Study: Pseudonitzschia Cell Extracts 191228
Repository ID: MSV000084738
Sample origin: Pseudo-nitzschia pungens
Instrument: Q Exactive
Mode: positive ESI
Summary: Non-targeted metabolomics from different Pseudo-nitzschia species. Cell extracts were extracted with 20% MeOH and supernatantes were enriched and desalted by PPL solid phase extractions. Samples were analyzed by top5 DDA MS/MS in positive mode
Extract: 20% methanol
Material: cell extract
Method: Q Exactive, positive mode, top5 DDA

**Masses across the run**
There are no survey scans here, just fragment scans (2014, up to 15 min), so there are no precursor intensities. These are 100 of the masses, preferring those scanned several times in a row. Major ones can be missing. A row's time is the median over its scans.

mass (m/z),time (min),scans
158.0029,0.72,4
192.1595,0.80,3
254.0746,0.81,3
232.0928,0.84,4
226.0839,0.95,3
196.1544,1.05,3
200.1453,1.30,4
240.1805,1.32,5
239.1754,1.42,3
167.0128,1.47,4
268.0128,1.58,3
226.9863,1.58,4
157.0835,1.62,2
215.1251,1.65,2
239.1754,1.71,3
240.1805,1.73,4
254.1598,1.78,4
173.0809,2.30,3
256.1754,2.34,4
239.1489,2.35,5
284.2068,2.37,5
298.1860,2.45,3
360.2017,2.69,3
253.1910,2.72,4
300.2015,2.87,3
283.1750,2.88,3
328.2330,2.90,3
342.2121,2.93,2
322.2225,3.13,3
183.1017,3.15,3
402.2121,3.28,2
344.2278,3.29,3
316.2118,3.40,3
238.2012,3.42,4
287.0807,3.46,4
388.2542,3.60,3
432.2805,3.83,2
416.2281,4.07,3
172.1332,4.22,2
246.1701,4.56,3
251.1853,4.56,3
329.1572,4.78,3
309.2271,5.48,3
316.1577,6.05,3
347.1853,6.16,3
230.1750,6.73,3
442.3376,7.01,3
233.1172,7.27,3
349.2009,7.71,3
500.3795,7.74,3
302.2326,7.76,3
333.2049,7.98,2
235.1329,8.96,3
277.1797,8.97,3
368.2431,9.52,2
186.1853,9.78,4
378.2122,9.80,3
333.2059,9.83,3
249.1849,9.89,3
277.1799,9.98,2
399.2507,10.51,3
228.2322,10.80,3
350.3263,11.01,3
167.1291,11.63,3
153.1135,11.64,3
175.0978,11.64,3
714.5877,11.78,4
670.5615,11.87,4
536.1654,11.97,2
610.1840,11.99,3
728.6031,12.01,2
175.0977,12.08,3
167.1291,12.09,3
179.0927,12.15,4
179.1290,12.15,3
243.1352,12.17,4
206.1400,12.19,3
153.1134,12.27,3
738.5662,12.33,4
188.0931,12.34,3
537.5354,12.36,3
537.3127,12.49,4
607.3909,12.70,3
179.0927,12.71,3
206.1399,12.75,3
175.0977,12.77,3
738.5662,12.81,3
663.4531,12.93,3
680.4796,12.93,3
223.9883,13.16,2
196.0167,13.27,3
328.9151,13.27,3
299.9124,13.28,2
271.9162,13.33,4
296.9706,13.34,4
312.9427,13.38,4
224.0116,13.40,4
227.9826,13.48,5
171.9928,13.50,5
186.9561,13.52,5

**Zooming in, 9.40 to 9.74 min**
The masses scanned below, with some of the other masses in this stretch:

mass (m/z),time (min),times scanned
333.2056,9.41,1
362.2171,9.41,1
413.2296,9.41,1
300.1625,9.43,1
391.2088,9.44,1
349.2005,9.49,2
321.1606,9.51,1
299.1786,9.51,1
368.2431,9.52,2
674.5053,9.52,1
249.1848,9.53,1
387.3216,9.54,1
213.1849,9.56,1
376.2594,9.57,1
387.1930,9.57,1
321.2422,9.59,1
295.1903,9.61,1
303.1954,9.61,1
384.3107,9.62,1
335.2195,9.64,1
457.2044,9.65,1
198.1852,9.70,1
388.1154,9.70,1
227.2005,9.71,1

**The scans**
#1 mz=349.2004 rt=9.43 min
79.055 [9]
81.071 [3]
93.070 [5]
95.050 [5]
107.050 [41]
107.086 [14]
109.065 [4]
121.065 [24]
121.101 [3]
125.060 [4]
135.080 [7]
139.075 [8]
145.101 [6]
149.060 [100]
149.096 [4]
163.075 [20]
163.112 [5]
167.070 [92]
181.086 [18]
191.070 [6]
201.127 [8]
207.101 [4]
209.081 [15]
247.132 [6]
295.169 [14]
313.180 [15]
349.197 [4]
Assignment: The ion is C20H29O5+. Estimated probability 1.00.
Peak assignments:
  79.055 C6H7+
  93.070 C7H9+
  95.050 C6H7O+
  107.050 C7H7O+
  107.086 C8H11+
  109.065 C7H9O+
  121.065 C8H9O+
  125.060 C7H9O2+
  135.080 C9H11O+
  139.075 C8H11O2+
  145.101 C11H13+
  149.060 C9H9O2+
  163.075 C10H11O2+
  163.112 C11H15O+
  167.070 C9H11O3+
  181.086 C10H13O3+
  191.070 C11H11O3+
  201.127 C14H17O+
  207.101 C12H15O3+
  209.081 C11H13O4+
  295.169 C20H23O2+
  313.180 C20H25O3+

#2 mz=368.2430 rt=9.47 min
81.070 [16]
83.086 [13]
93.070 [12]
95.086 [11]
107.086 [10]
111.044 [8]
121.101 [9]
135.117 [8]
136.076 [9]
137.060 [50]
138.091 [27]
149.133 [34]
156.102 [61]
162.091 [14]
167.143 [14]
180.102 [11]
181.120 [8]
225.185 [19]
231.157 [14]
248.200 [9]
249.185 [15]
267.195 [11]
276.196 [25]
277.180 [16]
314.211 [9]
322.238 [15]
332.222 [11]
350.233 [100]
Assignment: The ion is C20H34NO5+. Estimated probability 1.00.
Peak assignments:
  81.070 C6H9+
  83.086 C6H11+
  93.070 C7H9+
  95.086 C7H11+
  107.086 C8H11+
  111.044 C6H7O2+
  121.101 C9H13+
  135.117 C10H15+
  136.076 C8H10NO+
  137.060 C8H9O2+
  138.091 C8H12NO+
  149.133 C11H17+
  156.102 C8H14NO2+
  162.091 C10H12NO+
  167.143 C11H19O+
  180.102 C10H14NO2+
  225.185 C14H25O2+
  248.200 C16H26NO+
  249.185 C16H25O2+
  267.195 C16H27O3+
  276.196 C17H26NO2+
  277.180 C17H25O3+
  322.238 C19H32NO3+
  350.233 C20H32NO4+

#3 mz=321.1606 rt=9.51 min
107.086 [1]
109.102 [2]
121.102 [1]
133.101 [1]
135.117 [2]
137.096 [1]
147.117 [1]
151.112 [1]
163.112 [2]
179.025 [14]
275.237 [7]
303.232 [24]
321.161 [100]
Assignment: The ion is C15H26N2NaO2S+. Another ion of the same compound would help confirm this.

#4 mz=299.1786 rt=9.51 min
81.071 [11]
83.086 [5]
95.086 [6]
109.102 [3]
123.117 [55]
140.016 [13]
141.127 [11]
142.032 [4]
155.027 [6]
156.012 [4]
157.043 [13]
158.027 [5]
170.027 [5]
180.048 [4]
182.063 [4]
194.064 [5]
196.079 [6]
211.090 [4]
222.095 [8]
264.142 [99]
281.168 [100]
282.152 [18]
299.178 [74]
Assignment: The ion is C15H27N2O2S+. Estimated probability 0.94.
Peak assignments:
  81.071 C6H9+
  83.086 C6H11+
  95.086 C7H11+
  123.117 C9H15+
  140.016 C6H6NOS+
  141.127 C9H17O+
  155.027 C6H7N2OS+
  157.043 C6H9N2OS+
  158.027 C6H8NO2S+
  170.027 C7H8NO2S+
  196.079 C10H14NOS+
  222.095 C12H16NOS+
  264.142 C15H22NOS+
  281.168 C15H25N2OS+
  282.152 C15H24NO2S+
  299.178 C15H27N2O2S+ (precursor)

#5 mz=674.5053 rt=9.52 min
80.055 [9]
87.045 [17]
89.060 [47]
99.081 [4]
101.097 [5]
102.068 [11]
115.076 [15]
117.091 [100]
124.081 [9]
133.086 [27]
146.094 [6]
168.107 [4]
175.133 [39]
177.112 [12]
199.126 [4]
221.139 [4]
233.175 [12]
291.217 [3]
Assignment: [M+NH4]+ of C33H68O12; best candidate, uncertain: PPG (11), CC(O)COC(C)COC(C)COC(C)COC(C)COC(C)COC(C)COC(C)COC(C)COC(C)COC(C)CO. Estimated probability 0.52.
Possible structures for C33H68O12 [M+NH4]+ (probability):
  0.52 PPG (11), CC(O)COC(C)COC(C)COC(C)COC(C)COC(C)COC(C)COC(C)COC(C)COC(C)COC(C)CO
  0.48 other
Peak assignments:
  87.045 C4H7O2+
  89.060 C4H9O2+
  101.097 C6H13O+
  115.076 C6H11O2+
  117.091 C6H13O2+
  133.086 C6H13O3+
  175.133 C9H19O3+
  177.112 C8H17O4+
  221.139 C10H21O5+
  233.175 C12H25O4+

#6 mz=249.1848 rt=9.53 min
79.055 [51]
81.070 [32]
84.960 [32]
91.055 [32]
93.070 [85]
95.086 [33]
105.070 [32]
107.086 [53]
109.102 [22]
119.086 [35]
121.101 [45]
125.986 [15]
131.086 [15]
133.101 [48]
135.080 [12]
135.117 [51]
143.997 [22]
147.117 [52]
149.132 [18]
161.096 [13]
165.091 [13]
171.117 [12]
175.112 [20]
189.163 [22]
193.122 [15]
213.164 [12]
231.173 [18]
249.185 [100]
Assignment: The ion is C16H25O2+. Estimated probability 1.00.
Peak assignments:
  79.055 C6H7+
  81.070 C6H9+
  91.055 C7H7+
  93.070 C7H9+
  95.086 C7H11+
  105.070 C8H9+
  107.086 C8H11+
  109.102 C8H13+
  119.086 C9H11+
  121.101 C9H13+
  131.086 C10H11+
  133.101 C10H13+
  135.080 C9H11O+
  135.117 C10H15+
  147.117 C11H15+
  149.132 C11H17+
  161.096 C11H13O+
  165.091 C10H13O2+
  171.117 C13H15+
  175.112 C12H15O+
  189.163 C14H21+
  193.122 C12H17O2+
  213.164 C16H21+
  249.185 C16H25O2+ (precursor)

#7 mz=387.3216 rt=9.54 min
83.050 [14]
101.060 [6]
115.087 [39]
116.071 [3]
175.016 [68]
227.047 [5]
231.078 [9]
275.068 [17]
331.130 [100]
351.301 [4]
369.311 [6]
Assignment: The ion is C21H43N2O4+.

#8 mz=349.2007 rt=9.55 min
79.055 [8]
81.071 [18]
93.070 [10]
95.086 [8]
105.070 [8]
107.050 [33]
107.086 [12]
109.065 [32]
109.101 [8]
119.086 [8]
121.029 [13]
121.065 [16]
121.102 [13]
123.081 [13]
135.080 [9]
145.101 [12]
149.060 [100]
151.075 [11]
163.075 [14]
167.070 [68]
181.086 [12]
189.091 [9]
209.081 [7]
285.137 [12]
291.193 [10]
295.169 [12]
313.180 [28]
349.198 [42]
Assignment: The ion is C20H29O5+. Estimated probability 1.00.
Peak assignments:
  79.055 C6H7+
  81.071 C6H9+
  93.070 C7H9+
  95.086 C7H11+
  105.070 C8H9+
  107.050 C7H7O+
  107.086 C8H11+
  109.065 C7H9O+
  109.101 C8H13+
  119.086 C9H11+
  121.029 C7H5O2+
  121.065 C8H9O+
  121.102 C9H13+
  123.081 C8H11O+
  135.080 C9H11O+
  145.101 C11H13+
  149.060 C9H9O2+
  151.075 C9H11O2+
  163.075 C10H11O2+
  167.070 C9H11O3+
  181.086 C10H13O3+
  189.091 C12H13O2+
  209.081 C11H13O4+
  313.180 C20H25O3+
  349.198 C20H29O5+ (precursor)

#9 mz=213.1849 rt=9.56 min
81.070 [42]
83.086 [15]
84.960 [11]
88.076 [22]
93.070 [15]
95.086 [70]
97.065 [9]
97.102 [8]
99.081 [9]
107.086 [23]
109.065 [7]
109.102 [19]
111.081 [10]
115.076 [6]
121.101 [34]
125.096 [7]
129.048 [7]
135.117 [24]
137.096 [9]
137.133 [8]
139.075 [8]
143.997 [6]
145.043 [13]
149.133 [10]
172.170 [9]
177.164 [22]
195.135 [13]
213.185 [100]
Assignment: Likely formula C13H24O2 ([M+H]+, ion C13H25O2+). Estimated probability 0.87.
Peak assignments:
  81.070 C6H9+
  83.086 C6H11+
  93.070 C7H9+
  95.086 C7H11+
  97.065 C6H9O+
  97.102 C7H13+
  99.081 C6H11O+
  107.086 C8H11+
  109.065 C7H9O+
  109.102 C8H13+
  111.081 C7H11O+
  115.076 C6H11O2+
  125.096 C8H13O+
  135.117 C10H15+
  137.133 C10H17+
  149.133 C11H17+
  177.164 C13H21+
  213.185 C13H25O2+ (precursor)

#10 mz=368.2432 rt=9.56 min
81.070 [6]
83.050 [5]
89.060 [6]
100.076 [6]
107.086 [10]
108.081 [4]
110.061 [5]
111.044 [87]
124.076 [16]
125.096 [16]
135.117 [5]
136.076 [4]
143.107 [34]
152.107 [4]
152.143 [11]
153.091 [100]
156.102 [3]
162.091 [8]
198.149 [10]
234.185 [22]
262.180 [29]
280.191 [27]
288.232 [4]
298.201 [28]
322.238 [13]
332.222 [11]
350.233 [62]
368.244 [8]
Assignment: The ion is C20H34NO5+. Estimated probability 1.00.
Peak assignments:
  81.070 C6H9+
  83.050 C5H7O+
  100.076 C5H10NO+
  107.086 C8H11+
  108.081 C7H10N+
  110.061 C6H8NO+
  111.044 C6H7O2+
  124.076 C7H10NO+
  125.096 C8H13O+
  135.117 C10H15+
  136.076 C8H10NO+
  143.107 C8H15O2+
  152.143 C10H18N+
  153.091 C9H13O2+
  162.091 C10H12NO+
  198.149 C11H20NO2+
  234.185 C15H24NO+
  262.180 C16H24NO2+
  280.191 C16H26NO3+
  298.201 C16H28NO4+
  322.238 C19H32NO3+
  332.222 C20H30NO3+
  350.233 C20H32NO4+
  368.244 C20H34NO5+ (precursor)

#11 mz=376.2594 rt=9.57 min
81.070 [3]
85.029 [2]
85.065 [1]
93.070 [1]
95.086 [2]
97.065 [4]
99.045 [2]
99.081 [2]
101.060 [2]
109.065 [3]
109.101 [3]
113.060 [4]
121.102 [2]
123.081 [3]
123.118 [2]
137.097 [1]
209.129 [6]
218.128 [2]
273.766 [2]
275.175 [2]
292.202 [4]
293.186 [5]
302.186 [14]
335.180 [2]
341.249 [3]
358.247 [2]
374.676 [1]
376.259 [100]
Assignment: Likely formula C21H33N3O3 ([M+H]+, ion C21H34N3O3+). Estimated probability 0.79.
Possible structures for C21H33N3O3 [M+H]+ (probability):
  0.20 CC(C)(C)C(=O)Nc1cc(NC(=O)C(C)(C)C)cc(NC(=O)C(C)(C)C)c1
  0.80 other
Peak assignments:
  81.070 C6H9+
  85.029 C4H5O2+
  85.065 C5H9O+
  93.070 C7H9+
  95.086 C7H11+
  97.065 C6H9O+
  99.045 C5H7O2+
  99.081 C6H11O+
  101.060 C5H9O2+
  109.065 C7H9O+
  109.101 C8H13+
  113.060 C6H9O2+
  121.102 C9H13+
  123.081 C8H11O+
  123.118 C9H15+
  137.097 C9H13O+
  209.129 C11H17N2O2+
  218.128 C12H16N3O+
  292.202 C16H26N3O2+
  293.186 C16H25N2O3+
  302.186 C17H24N3O2+
  376.259 C21H34N3O3+ (precursor)

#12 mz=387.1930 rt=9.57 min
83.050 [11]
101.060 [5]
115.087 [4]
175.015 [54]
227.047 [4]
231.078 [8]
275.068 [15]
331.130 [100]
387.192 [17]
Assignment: Tentative composition C21H27N2O5+. Estimated probability 0.75.
Peak assignments:
  83.050 C5H7O+
  101.060 C5H9O2+
  275.068 C13H11N2O5+
  331.130 C17H19N2O5+
  387.192 C21H27N2O5+ (precursor)

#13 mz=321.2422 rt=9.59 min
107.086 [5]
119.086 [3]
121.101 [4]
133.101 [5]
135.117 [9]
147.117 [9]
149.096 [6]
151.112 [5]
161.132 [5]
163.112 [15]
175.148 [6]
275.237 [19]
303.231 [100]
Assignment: Likely formula C20H32O3 ([M+H]+, ion C20H33O3+).

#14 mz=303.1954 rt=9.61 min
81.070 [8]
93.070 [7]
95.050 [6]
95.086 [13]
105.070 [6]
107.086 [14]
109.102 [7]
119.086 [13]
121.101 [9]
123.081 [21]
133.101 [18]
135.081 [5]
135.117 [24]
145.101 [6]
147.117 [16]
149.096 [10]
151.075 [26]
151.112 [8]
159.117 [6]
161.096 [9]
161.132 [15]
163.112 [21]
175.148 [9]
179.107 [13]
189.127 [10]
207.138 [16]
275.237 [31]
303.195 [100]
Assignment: The ion is C19H27O3+. Estimated probability 1.00.
Possible structures for C19H26O3 [M+H]+ (probability):
  0.44 Allethrin, C=CCC1=C(C)C(OC(=O)C2C(C=C(C)C)C2(C)C)CC1=O
  0.56 other
Peak assignments:
  81.070 C6H9+
  93.070 C7H9+
  95.050 C6H7O+
  95.086 C7H11+
  105.070 C8H9+
  107.086 C8H11+
  109.102 C8H13+
  119.086 C9H11+
  121.101 C9H13+
  123.081 C8H11O+
  133.101 C10H13+
  135.081 C9H11O+
  135.117 C10H15+
  145.101 C11H13+
  147.117 C11H15+
  149.096 C10H13O+
  151.075 C9H11O2+
  151.112 C10H15O+
  159.117 C12H15+
  161.096 C11H13O+
  161.132 C12H17+
  163.112 C11H15O+
  175.148 C13H19+
  179.107 C11H15O2+
  189.127 C13H17O+
  207.138 C13H19O2+
  303.195 C19H27O3+ (precursor)

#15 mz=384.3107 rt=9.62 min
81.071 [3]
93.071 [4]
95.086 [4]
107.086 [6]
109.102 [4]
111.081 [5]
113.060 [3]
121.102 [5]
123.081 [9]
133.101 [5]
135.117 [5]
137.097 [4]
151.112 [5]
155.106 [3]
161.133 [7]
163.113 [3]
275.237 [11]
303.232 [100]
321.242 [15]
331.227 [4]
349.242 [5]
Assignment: Likely formula C22H38O4 ([M+NH4]+, ion C22H42NO4+). Estimated probability 0.93.
Peak assignments:
  107.086 C8H11+
  111.081 C7H11O+
  121.102 C9H13+
  123.081 C8H11O+
  133.101 C10H13+
  135.117 C10H15+
  151.112 C10H15O+
  161.133 C12H17+
  275.237 C19H31O+
  303.232 C20H31O2+

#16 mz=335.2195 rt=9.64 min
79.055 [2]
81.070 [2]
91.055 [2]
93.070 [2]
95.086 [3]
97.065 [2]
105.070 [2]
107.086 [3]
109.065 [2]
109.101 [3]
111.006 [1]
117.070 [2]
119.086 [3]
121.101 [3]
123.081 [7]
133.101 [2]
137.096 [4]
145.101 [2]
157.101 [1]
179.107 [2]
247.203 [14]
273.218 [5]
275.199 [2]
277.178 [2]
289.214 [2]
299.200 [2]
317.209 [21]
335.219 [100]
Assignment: Likely formula C18H32O4 ([M+Na]+, ion C18H32NaO4+). Estimated probability 0.79.
Peak assignments:
  79.055 C6H7+
  81.070 C6H9+
  91.055 C7H7+
  93.070 C7H9+
  95.086 C7H11+
  97.065 C6H9O+
  105.070 C8H9+
  107.086 C8H11+
  109.065 C7H9O+
  109.101 C8H13+
  111.006 C3H4NaO3+
  117.070 C9H9+
  119.086 C9H11+
  121.101 C9H13+
  123.081 C8H11O+
  133.101 C10H13+
  137.096 C9H13O+
  145.101 C11H13+
  157.101 C12H13+
  179.107 C11H15O2+
  247.203 C15H28NaO+
  275.199 C16H28NaO2+
  277.178 C15H26NaO3+
  289.214 C17H30NaO2+
  317.209 C18H30NaO3+
  335.219 C18H32NaO4+ (precursor)

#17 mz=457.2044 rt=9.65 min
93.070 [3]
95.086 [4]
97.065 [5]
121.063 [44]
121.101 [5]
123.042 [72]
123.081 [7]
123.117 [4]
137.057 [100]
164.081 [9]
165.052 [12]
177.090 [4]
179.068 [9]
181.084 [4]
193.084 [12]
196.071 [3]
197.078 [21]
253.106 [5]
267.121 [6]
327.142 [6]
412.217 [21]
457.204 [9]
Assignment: Likely formula C20H34O10 ([M+Na]+, ion C20H34NaO10+). Estimated probability 0.82.
Peak assignments:
  97.065 C6H9O+
  121.063 C6H10NaO+
  121.101 C9H13+
  123.042 C5H8NaO2+
  123.081 C8H11O+
  123.117 C9H15+
  137.057 C6H10NaO2+
  165.052 C7H10NaO3+
  177.090 C9H14NaO2+
  179.068 C8H12NaO3+
  193.084 C9H14NaO3+
  197.078 C8H14NaO4+
  267.121 C12H20NaO5+
  327.142 C14H24NaO7+
  457.204 C20H34NaO10+ (precursor)

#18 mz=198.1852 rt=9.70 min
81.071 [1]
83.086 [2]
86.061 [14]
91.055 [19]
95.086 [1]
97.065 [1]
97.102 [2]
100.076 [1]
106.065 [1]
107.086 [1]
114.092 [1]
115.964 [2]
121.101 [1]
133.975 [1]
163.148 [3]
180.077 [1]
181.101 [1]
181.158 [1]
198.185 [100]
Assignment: Tentatively the lipid FA 11:1 amide of methylamine (C12H23NO, [M+H]+). Estimated probability 0.51.
Peak assignments:
  81.071 C6H9+
  83.086 C6H11+
  86.061 C4H8NO+
  91.055 C7H7+
  95.086 C7H11+
  97.065 C6H9O+
  97.102 C7H13+
  114.092 C6H12NO+
  121.101 C9H13+
  163.148 C12H19+
  181.158 C12H21O+
  198.185 C12H24NO+ (precursor)

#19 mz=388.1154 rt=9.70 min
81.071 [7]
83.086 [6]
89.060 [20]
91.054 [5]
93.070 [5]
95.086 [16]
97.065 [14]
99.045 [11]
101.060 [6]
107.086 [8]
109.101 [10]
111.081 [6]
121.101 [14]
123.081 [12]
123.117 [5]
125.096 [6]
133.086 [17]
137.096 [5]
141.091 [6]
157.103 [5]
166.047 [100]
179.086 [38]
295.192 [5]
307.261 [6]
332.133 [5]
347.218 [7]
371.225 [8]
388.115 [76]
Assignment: Candidate ion formulas, none certain: C16H23NO8P+, score 0.61; C21H19NNaO5+, score 0.15. Assuming C16H23NO8P+: assigned ions: 179.086 C14H11+, 141.091 C8H13O2+, 137.096 C9H13O+, 133.086 C6H13O3+, 125.096 C8H13O+, 123.117 C9H15+, 123.081 C8H11O+, 121.101 C9H13+, 111.081 C7H11O+, 109.101 C8H13+, 107.086 C8H11+, 101.060 C5H9O2+, 99.045 C5H7O2+, 97.065 C6H9O+, 95.086 C7H11+, 93.070 C7H9+, 91.054 C7H7+, 89.060 C4H9O2+, 83.086 C6H11+, 81.071 C6H9+.

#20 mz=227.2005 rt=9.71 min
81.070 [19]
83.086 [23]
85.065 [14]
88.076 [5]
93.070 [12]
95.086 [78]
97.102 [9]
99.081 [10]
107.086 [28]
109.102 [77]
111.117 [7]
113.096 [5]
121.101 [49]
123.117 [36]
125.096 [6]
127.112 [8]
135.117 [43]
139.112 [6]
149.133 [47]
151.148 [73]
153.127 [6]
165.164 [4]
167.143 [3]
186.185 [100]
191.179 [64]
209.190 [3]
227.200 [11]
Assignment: Likely formula C14H26O2 ([M+H]+, ion C14H27O2+). Estimated probability 0.98.
Peak assignments:
  81.070 C6H9+
  83.086 C6H11+
  85.065 C5H9O+
  93.070 C7H9+
  95.086 C7H11+
  97.102 C7H13+
  99.081 C6H11O+
  107.086 C8H11+
  109.102 C8H13+
  111.117 C8H15+
  113.096 C7H13O+
  121.101 C9H13+
  123.117 C9H15+
  125.096 C8H13O+
  127.112 C8H15O+
  139.112 C9H15O+
  149.133 C11H17+
  151.148 C11H19+
  153.127 C10H17O+
  165.164 C12H21+
  191.179 C14H23+
  227.200 C14H27O2+ (precursor)

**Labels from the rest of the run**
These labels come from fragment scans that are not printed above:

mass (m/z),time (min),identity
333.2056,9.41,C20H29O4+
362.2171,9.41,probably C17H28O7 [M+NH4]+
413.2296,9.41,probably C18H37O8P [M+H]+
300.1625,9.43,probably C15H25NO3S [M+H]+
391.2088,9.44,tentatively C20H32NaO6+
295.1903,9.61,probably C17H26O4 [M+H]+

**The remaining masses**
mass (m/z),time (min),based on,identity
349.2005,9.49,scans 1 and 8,C20H29O5+
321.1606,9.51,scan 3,probably C15H26N2NaO2S+
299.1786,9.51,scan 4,C15H27N2O2S+
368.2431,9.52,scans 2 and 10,C20H34NO5+
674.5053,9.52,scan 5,"tentatively PPG (11), C33H68O12 [M+NH4]+, usually a lab contaminant"
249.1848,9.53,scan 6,C16H25O2+
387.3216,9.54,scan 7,probably C21H43N2O4+
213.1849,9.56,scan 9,probably C13H24O2 [M+H]+
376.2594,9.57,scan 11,probably C21H33N3O3 [M+H]+
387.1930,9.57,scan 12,tentatively C21H27N2O5+
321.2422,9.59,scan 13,probably C20H32O3 [M+H]+
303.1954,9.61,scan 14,C19H27O3+
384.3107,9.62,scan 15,probably C22H38O4 [M+NH4]+
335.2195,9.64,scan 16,probably C18H32O4 [M+Na]+
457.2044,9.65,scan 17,probably C20H34O10 [M+Na]+
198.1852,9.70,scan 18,"tentatively FA 11:1 amide of methylamine, C12H23NO [M+H]+"
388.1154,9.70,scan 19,unassigned
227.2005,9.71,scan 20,probably C14H26O2 [M+H]+